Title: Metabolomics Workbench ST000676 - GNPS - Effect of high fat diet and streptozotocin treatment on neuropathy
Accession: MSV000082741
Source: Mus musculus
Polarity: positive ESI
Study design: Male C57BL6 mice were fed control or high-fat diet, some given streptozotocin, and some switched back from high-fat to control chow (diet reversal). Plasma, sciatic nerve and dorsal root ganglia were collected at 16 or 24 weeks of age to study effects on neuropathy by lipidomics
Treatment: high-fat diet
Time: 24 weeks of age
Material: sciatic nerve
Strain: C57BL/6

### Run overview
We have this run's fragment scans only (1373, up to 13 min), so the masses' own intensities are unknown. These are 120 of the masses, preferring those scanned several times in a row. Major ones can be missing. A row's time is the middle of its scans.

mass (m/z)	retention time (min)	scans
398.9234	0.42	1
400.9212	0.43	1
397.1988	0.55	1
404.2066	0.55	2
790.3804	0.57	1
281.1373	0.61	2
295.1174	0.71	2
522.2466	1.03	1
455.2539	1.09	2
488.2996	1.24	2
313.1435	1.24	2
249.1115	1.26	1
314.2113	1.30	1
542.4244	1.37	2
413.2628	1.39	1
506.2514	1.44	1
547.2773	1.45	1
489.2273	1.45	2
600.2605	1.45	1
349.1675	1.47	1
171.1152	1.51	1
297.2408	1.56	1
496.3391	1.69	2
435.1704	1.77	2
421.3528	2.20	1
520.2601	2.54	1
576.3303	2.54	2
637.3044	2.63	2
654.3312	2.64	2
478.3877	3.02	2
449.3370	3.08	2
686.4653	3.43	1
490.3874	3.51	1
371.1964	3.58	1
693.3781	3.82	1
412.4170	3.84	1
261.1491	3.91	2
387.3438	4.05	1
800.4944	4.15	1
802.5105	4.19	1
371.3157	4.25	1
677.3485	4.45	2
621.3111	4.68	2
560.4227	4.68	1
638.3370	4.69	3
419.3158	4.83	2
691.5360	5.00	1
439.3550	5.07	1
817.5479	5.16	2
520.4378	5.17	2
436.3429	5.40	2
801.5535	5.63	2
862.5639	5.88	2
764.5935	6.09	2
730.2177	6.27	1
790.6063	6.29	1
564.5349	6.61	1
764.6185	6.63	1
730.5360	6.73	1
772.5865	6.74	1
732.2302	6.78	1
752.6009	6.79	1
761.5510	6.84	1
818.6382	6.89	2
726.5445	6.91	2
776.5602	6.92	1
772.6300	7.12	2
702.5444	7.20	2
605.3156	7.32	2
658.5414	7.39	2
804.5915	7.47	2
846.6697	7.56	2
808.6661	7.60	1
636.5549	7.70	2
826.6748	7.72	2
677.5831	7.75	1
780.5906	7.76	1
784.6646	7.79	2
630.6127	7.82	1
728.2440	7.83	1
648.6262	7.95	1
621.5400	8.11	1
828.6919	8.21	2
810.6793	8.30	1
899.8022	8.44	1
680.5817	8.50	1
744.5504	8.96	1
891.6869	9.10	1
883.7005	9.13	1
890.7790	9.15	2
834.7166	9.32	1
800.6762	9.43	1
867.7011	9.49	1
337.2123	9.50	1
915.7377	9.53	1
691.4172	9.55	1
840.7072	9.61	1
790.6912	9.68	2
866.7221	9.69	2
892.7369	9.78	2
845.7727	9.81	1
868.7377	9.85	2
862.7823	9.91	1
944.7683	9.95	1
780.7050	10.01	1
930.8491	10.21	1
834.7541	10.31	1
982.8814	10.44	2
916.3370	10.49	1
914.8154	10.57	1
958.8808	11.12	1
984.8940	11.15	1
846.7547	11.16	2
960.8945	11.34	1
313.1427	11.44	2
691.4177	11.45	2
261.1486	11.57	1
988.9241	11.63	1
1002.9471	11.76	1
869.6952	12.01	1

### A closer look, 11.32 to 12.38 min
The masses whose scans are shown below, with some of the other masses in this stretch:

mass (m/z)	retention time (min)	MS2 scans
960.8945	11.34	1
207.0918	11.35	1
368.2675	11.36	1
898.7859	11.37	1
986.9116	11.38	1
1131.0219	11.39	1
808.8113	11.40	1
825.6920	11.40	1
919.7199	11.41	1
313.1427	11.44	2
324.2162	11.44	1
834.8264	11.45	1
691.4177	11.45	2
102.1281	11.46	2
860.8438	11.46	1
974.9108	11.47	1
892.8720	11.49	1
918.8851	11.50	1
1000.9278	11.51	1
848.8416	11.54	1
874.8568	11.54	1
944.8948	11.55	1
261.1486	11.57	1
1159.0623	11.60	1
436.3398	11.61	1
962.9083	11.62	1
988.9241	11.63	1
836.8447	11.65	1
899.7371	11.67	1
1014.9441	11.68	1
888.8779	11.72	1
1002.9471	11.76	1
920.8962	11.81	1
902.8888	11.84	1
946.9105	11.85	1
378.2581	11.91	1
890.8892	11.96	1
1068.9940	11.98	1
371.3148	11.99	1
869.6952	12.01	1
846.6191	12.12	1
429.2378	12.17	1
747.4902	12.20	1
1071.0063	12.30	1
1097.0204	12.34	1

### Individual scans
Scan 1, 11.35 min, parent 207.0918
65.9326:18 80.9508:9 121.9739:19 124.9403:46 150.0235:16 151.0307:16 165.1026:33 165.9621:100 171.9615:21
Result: Reads as inorganic or metal-containing ion. This scan alone may not settle the call.

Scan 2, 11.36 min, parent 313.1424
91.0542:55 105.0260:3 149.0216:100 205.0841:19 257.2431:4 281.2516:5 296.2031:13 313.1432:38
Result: Ion formula probably C19H21O4+. This scan alone may not settle the call.

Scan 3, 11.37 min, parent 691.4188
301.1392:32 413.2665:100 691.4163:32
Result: Ion formula probably C40H60NaO8+. This scan alone may not settle the call.
Annotated peaks:
691.4163: C40H60NaO8+ (precursor)
301.1392: C16H22NaO4+

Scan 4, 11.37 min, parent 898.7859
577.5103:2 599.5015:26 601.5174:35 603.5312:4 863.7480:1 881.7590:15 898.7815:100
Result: triacylglycerol; TG 54:5; C57H100O6; [M+NH4]+.
Annotated peaks:
898.7815: C57H104NO6+ (precursor)
881.7590: C57H101O6+ (loss of NH3)
603.5312: C39H71O4+
601.5174: C39H69O4+
599.5015: C39H67O4+

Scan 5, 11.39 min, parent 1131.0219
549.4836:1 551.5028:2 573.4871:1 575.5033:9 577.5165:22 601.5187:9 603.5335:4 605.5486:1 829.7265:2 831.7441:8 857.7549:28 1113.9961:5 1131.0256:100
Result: Ion C71H136NO8+, likely [M+NH4]+ of C71H132O8; structure open.

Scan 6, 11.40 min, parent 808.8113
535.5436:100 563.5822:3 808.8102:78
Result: Ion C52H106NO4+, likely [M+NH4]+ of C52H102O4; structure open. Class: Fatty Acyls.
Ranked candidates for C52H102O4 [M+NH4]+:
2-hexadecanoyloxyicosyl hexadecanoate, CCCCCCCCCCCCCCCCCCC(COC(=O)CCCCCCCCCCCCCCC)OC(=O)CCCCCCCCCCCCCCC 0.14
CCCCCCCCCCCCCCCCCCOC(=O)CCCCCCCCCCC(CCCCCC)OC(=O)CCCCCCCCCCCCCCC (in silico) 0.03
not listed 0.83
Annotated peaks:
808.8102: C52H106NO4+ (precursor)
535.5436: C36H71O2+

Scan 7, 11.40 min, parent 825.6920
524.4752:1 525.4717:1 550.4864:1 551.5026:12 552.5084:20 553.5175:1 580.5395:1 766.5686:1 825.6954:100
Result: Ion formula probably C53H93O6+.
Annotated peaks:
825.6954: C53H93O6+ (precursor)
551.5026: C35H67O4+

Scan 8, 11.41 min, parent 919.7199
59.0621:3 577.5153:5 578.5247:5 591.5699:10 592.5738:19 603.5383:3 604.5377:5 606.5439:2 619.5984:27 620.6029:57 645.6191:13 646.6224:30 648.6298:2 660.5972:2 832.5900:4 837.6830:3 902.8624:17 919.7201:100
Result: Appears at about the same time as scan 4, and the two masses fit one molecule, C57H100O6, as [M+NH4]+ there and [M+K]+ here. That would make the ion C57H100KO6+.
Annotated peaks:
919.7201: C57H100KO6+ (precursor)
837.6830: C56H94KO2+
645.6191: C43H81O3+
619.5984: C41H79O3+
591.5699: C39H75O3+
577.5153: C37H69O4+

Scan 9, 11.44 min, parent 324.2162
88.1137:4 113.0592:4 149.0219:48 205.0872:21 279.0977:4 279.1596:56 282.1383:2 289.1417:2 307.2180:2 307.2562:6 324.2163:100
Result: Ion formula probably C18H30NO4+. This scan alone may not settle the call.
Annotated peaks:
324.2163: C18H30NO4+ (precursor)
279.1596: C16H23O4+ (loss of C2H7N)
149.0219: C8H5O3+
113.0592: C6H9O2+

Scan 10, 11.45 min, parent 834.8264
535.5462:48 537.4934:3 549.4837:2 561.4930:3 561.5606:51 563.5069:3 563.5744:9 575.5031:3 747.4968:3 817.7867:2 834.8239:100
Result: Ion formula probably C54H108NO4+.
Annotated peaks:
834.8239: C54H108NO4+ (precursor)
563.5744: C38H75O2+
561.5606: C38H73O2+
535.5462: C36H71O2+

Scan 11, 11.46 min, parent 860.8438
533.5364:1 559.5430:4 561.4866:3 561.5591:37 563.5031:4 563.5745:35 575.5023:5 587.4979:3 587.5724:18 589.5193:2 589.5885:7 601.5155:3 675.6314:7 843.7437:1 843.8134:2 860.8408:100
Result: Ion formula probably C56H110NO4+.
Annotated peaks:
860.8408: C56H110NO4+ (precursor)
843.8134: C56H107O4+ (loss of NH3)
675.6314: C44H83O4+ (loss of C12H27N)
589.5885: C40H77O2+
587.5724: C40H75O2+
563.5745: C38H75O2+
563.5031: C36H67O4+
561.5591: C38H73O2+
559.5430: C38H71O2+

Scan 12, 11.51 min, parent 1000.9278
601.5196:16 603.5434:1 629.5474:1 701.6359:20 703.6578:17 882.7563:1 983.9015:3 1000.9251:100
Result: triacylglycerol; TG 61:3; C64H118O6; [M+NH4]+.
Annotated peaks:
1000.9251: C64H122NO6+ (precursor)
983.9015: C64H119O6+ (loss of NH3)
703.6578: C46H87O4+
629.5474: C41H73O4+
601.5196: C39H69O4+

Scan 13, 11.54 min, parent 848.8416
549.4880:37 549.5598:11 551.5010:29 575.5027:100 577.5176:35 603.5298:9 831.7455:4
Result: Ion formula probably C55H110NO4+. This ion alone may not settle the call.

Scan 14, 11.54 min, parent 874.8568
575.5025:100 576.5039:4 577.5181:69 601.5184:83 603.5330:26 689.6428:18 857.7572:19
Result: Ion formula probably C57H112NO4+. This ion alone may not settle the call.

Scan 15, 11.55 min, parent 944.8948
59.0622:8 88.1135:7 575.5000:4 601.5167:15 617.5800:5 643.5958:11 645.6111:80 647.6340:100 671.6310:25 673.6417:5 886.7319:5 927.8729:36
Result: Ion formula probably C61H118NO5+. This ion alone may not settle the call.
Annotated peaks:
927.8729: C61H115O5+ (loss of NH3)
671.6310: C45H83O3+
647.6340: C43H83O3+
575.5000: C37H67O4+

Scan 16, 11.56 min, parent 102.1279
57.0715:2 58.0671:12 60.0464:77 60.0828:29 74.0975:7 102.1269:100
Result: Ion formula probably C6H16N+. Much of the strong signal is not assigned to this ion.

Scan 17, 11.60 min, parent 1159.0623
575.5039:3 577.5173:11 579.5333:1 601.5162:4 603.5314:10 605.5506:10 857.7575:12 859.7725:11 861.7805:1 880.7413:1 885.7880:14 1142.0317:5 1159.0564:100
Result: Ion C73H140NO8+, likely [M+NH4]+ of C73H136O8; structure open. Class: Glycerolipids.
Ranked candidates for C73H136O8 [M+NH4]+:
CCCCCCCCC=CCCCCCCCC(=O)OCC(COC(=O)CCCCCCCCCCCCCCC)OC(=O)CCCCCCCC(CCCCCCCCC)OC(=O)CCCCCCCC=CCCCCCCCC 0.09
CCCCCC=CCC=CCCCCCCCC(=O)OCC(COC(=O)CCCCCCCCCCCCCCCCC)OC(=O)CCCCCCCC(CCCCCCCCC)OC(=O)CCCCCCCCCCCCCCC 0.05
CCCCCC=CCC=CCCCCCCCC(=O)OC(COC(=O)CCCCCCCCCCCCCCCCC)COC(=O)CCCCCCCC(CCCCCCCCC)OC(=O)CCCCCCCCCCCCCCC (in silico) 0.03
not listed 0.83
Annotated peaks:
1159.0564: C73H140NO8+ (precursor)
1142.0317: C73H137O8+ (loss of NH3)
885.7880: C57H105O6+
859.7725: C55H103O6+
857.7575: C55H101O6+

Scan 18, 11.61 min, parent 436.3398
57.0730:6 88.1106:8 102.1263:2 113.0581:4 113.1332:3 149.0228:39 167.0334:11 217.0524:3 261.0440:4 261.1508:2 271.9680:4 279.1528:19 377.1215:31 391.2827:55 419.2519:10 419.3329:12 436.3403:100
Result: Ion C26H46NO4+, likely [M+NH4]+ of C26H42O4; structure open. Class: Benzene and substituted derivatives. This scan alone may not settle the call.
Annotated peaks:
436.3403: C26H46NO4+ (precursor)
391.2827: C24H39O4+ (loss of C2H7N)
167.0334: C8H7O4+
149.0228: C8H5O3+
113.1332: C8H17+

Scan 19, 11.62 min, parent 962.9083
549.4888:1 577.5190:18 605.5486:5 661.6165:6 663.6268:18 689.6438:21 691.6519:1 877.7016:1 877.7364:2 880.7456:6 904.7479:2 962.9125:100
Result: [M+NH4]+ of TG 58:1, C61H116O6 (rule-based lipid annotation).
Annotated peaks:
962.9125: C61H120NO6+ (precursor)
689.6438: C45H85O4+
663.6268: C43H83O4+
605.5486: C39H73O4+
577.5190: C37H69O4+
549.4888: C35H65O4+

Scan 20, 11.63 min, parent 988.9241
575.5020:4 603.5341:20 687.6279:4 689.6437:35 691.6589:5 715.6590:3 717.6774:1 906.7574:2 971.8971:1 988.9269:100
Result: Level 3: TG 60:2 | C63H118O6 | [M+NH4]+.
Annotated peaks:
988.9269: C63H122NO6+ (precursor)
971.8971: C63H119O6+ (loss of NH3)
715.6590: C47H87O4+
691.6589: C45H87O4+
689.6437: C45H85O4+
687.6279: C45H83O4+
603.5341: C39H71O4+
575.5020: C37H67O4+

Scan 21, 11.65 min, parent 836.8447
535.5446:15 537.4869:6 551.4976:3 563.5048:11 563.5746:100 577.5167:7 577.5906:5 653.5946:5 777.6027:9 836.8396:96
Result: Ion formula probably C54H110NO4+.
Annotated peaks:
836.8396: C54H110NO4+ (precursor)
577.5906: C39H77O2+
563.5746: C38H75O2+
535.5446: C36H71O2+

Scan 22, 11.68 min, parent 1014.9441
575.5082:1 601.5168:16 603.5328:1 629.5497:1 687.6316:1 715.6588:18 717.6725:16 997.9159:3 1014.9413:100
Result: Level 3: TG 62:3 | C65H120O6 | [M+NH4]+.
Annotated peaks:
1014.9413: C65H124NO6+ (precursor)
997.9159: C65H121O6+ (loss of NH3)
717.6725: C47H89O4+
715.6588: C47H87O4+
629.5497: C41H73O4+
603.5328: C39H71O4+
601.5168: C39H69O4+

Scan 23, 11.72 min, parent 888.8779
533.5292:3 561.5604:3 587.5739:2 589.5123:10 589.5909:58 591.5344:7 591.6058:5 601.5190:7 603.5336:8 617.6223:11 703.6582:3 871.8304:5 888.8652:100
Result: Best formula C58H110O4 as [M+NH4]+; not identified further.
Annotated peaks:
888.8652: C58H114NO4+ (precursor)
703.6582: C46H87O4+ (loss of C12H27N)
617.6223: C42H81O2+
591.6058: C40H79O2+
591.5344: C38H71O4+
589.5909: C40H77O2+
561.5604: C38H73O2+
533.5292: C36H69O2+

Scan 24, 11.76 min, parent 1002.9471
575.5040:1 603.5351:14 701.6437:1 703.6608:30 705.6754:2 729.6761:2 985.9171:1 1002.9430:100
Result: triacylglycerol; TG 61:2; C64H120O6; [M+NH4]+. Only the total of carbons and double bonds is known.
Annotated peaks:
1002.9430: C64H124NO6+ (precursor)
985.9171: C64H121O6+ (loss of NH3)
729.6761: C48H89O4+
705.6754: C46H89O4+
703.6608: C46H87O4+
701.6437: C46H85O4+
603.5351: C39H71O4+

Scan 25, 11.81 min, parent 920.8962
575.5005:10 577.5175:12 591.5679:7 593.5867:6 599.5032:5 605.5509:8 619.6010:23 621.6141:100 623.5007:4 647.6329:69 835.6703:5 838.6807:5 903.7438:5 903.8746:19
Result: Ion formula probably C59H118NO5+.
Annotated peaks:
903.8746: C59H115O5+ (loss of NH3)
647.6329: C43H83O3+
621.6141: C41H81O3+
619.6010: C41H79O3+
593.5867: C39H77O3+
591.5679: C39H75O3+

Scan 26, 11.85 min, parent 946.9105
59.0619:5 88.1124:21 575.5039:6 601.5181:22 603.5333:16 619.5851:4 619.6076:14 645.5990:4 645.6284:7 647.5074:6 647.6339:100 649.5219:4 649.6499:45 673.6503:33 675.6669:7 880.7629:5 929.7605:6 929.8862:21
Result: Composition C61H120NO5+; not identified further. Class: Glycerolipids.
Annotated peaks:
929.8862: C61H117O5+ (loss of NH3)
675.6669: C45H87O3+
673.6503: C45H85O3+
649.6499: C43H85O3+
647.6339: C43H83O3+

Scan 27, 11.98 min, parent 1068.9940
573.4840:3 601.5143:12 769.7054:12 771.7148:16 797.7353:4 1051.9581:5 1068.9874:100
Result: Composition C69H130NO6+; not identified further. Class: Glycerolipids.
Annotated peaks:
1068.9874: C69H130NO6+ (precursor)
1051.9581: C69H127O6+ (loss of NH3)
797.7353: C53H97O4+
769.7054: C51H93O4+
601.5143: C39H69O4+

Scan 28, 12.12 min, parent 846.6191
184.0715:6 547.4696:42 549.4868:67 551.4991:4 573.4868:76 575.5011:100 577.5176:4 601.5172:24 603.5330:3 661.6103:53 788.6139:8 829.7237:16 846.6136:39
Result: phosphatidylserine; PS 40:1; C46H88NO10P; [M+H]+.
Annotated peaks:
846.6136: C46H89NO10P+ (precursor)
788.6139: C44H87NO8P+ (loss of C2H2O2)
661.6103: C43H81O4+ (loss of C3H8NO6P)
601.5172: C39H69O4+
575.5011: C37H67O4+
573.4868: C37H65O4+
549.4868: C35H65O4+
547.4696: C35H63O4+

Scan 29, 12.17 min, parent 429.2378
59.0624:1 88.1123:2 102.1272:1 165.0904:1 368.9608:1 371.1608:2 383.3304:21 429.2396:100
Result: Small ions: 102.1272 C6H16N+, 88.1123 C5H14N+.

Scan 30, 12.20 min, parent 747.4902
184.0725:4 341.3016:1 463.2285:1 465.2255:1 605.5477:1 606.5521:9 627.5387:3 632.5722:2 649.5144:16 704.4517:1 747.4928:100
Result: Ion formula probably C41H73NaO8P+. This ion alone may not settle the call.
Annotated peaks:
747.4928: C41H73NaO8P+ (precursor)
649.5144: C41H70NaO4+ (loss of H3PO4)
605.5477: C39H73O4+ (loss of C2NaO4P)

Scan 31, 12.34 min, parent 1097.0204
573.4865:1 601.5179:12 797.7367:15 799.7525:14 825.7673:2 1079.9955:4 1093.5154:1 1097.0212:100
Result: Ion C71H134NO6+, likely [M+NH4]+ of C71H130O6; structure open. Class: Glycerolipids.
Annotated peaks:
1097.0212: C71H134NO6+ (precursor)
1079.9955: C71H131O6+ (loss of NH3)
825.7673: C55H101O4+
799.7525: C53H99O4+
797.7367: C53H97O4+

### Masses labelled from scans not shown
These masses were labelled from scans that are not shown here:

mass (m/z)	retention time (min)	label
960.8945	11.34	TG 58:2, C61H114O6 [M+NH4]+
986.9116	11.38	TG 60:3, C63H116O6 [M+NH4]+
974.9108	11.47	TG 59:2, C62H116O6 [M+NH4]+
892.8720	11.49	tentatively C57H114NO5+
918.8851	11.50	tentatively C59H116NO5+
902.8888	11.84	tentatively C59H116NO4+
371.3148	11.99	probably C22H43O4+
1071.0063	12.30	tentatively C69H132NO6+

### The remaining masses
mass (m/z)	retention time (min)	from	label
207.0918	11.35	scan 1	probably an inorganic or metal-containing ion
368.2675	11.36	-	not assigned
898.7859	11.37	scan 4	TG 54:5, C57H100O6 [M+NH4]+
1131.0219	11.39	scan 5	probably C71H132O8 [M+NH4]+
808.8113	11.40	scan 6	probably C52H102O4 [M+NH4]+
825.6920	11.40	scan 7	tentatively C53H93O6+
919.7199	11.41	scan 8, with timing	probably [M+K]+ of the molecule that gives 898.7859 (TG 54:5)
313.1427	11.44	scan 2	tentatively C19H21O4+
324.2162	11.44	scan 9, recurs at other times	tentatively C18H30NO4+ (perhaps background, or a peak's tail)
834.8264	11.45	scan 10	tentatively C54H108NO4+
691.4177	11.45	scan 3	tentatively C40H60NaO8+
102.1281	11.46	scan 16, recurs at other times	tentatively C6H16N+ (the spectrum may be mixed) (perhaps background, or a peak's tail)
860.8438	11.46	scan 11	tentatively C56H110NO4+
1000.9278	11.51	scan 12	TG 61:3, C64H118O6 [M+NH4]+
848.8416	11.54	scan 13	tentatively C55H110NO4+
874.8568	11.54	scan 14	tentatively C57H112NO4+
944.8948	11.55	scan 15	tentatively C61H118NO5+
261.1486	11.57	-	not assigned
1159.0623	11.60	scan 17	probably C73H136O8 [M+NH4]+
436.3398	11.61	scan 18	probably C26H42O4 [M+NH4]+
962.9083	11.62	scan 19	TG 58:1, C61H116O6 [M+NH4]+
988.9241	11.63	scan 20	TG 60:2, C63H118O6 [M+NH4]+
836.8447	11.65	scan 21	tentatively C54H110NO4+
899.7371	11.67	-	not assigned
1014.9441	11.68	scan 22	TG 62:3, C65H120O6 [M+NH4]+
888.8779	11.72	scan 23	probably C58H110O4 [M+NH4]+
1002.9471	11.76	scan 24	TG 61:2, C64H120O6 [M+NH4]+
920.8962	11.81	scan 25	tentatively C59H118NO5+
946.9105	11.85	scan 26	C61H120NO5+
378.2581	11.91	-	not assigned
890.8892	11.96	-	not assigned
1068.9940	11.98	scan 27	C69H130NO6+
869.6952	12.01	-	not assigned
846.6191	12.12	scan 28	PS 40:1, C46H88NO10P [M+H]+
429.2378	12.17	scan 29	not assigned
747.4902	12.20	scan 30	tentatively C41H73NaO8P+
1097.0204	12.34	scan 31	probably C71H130O6 [M+NH4]+

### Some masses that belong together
- At 11.37 min, 2 masses probably come from one molecule, TG 54:5 (C57H100O6): 898.7859 [M+NH4]+ and 919.7199 [M+K]+.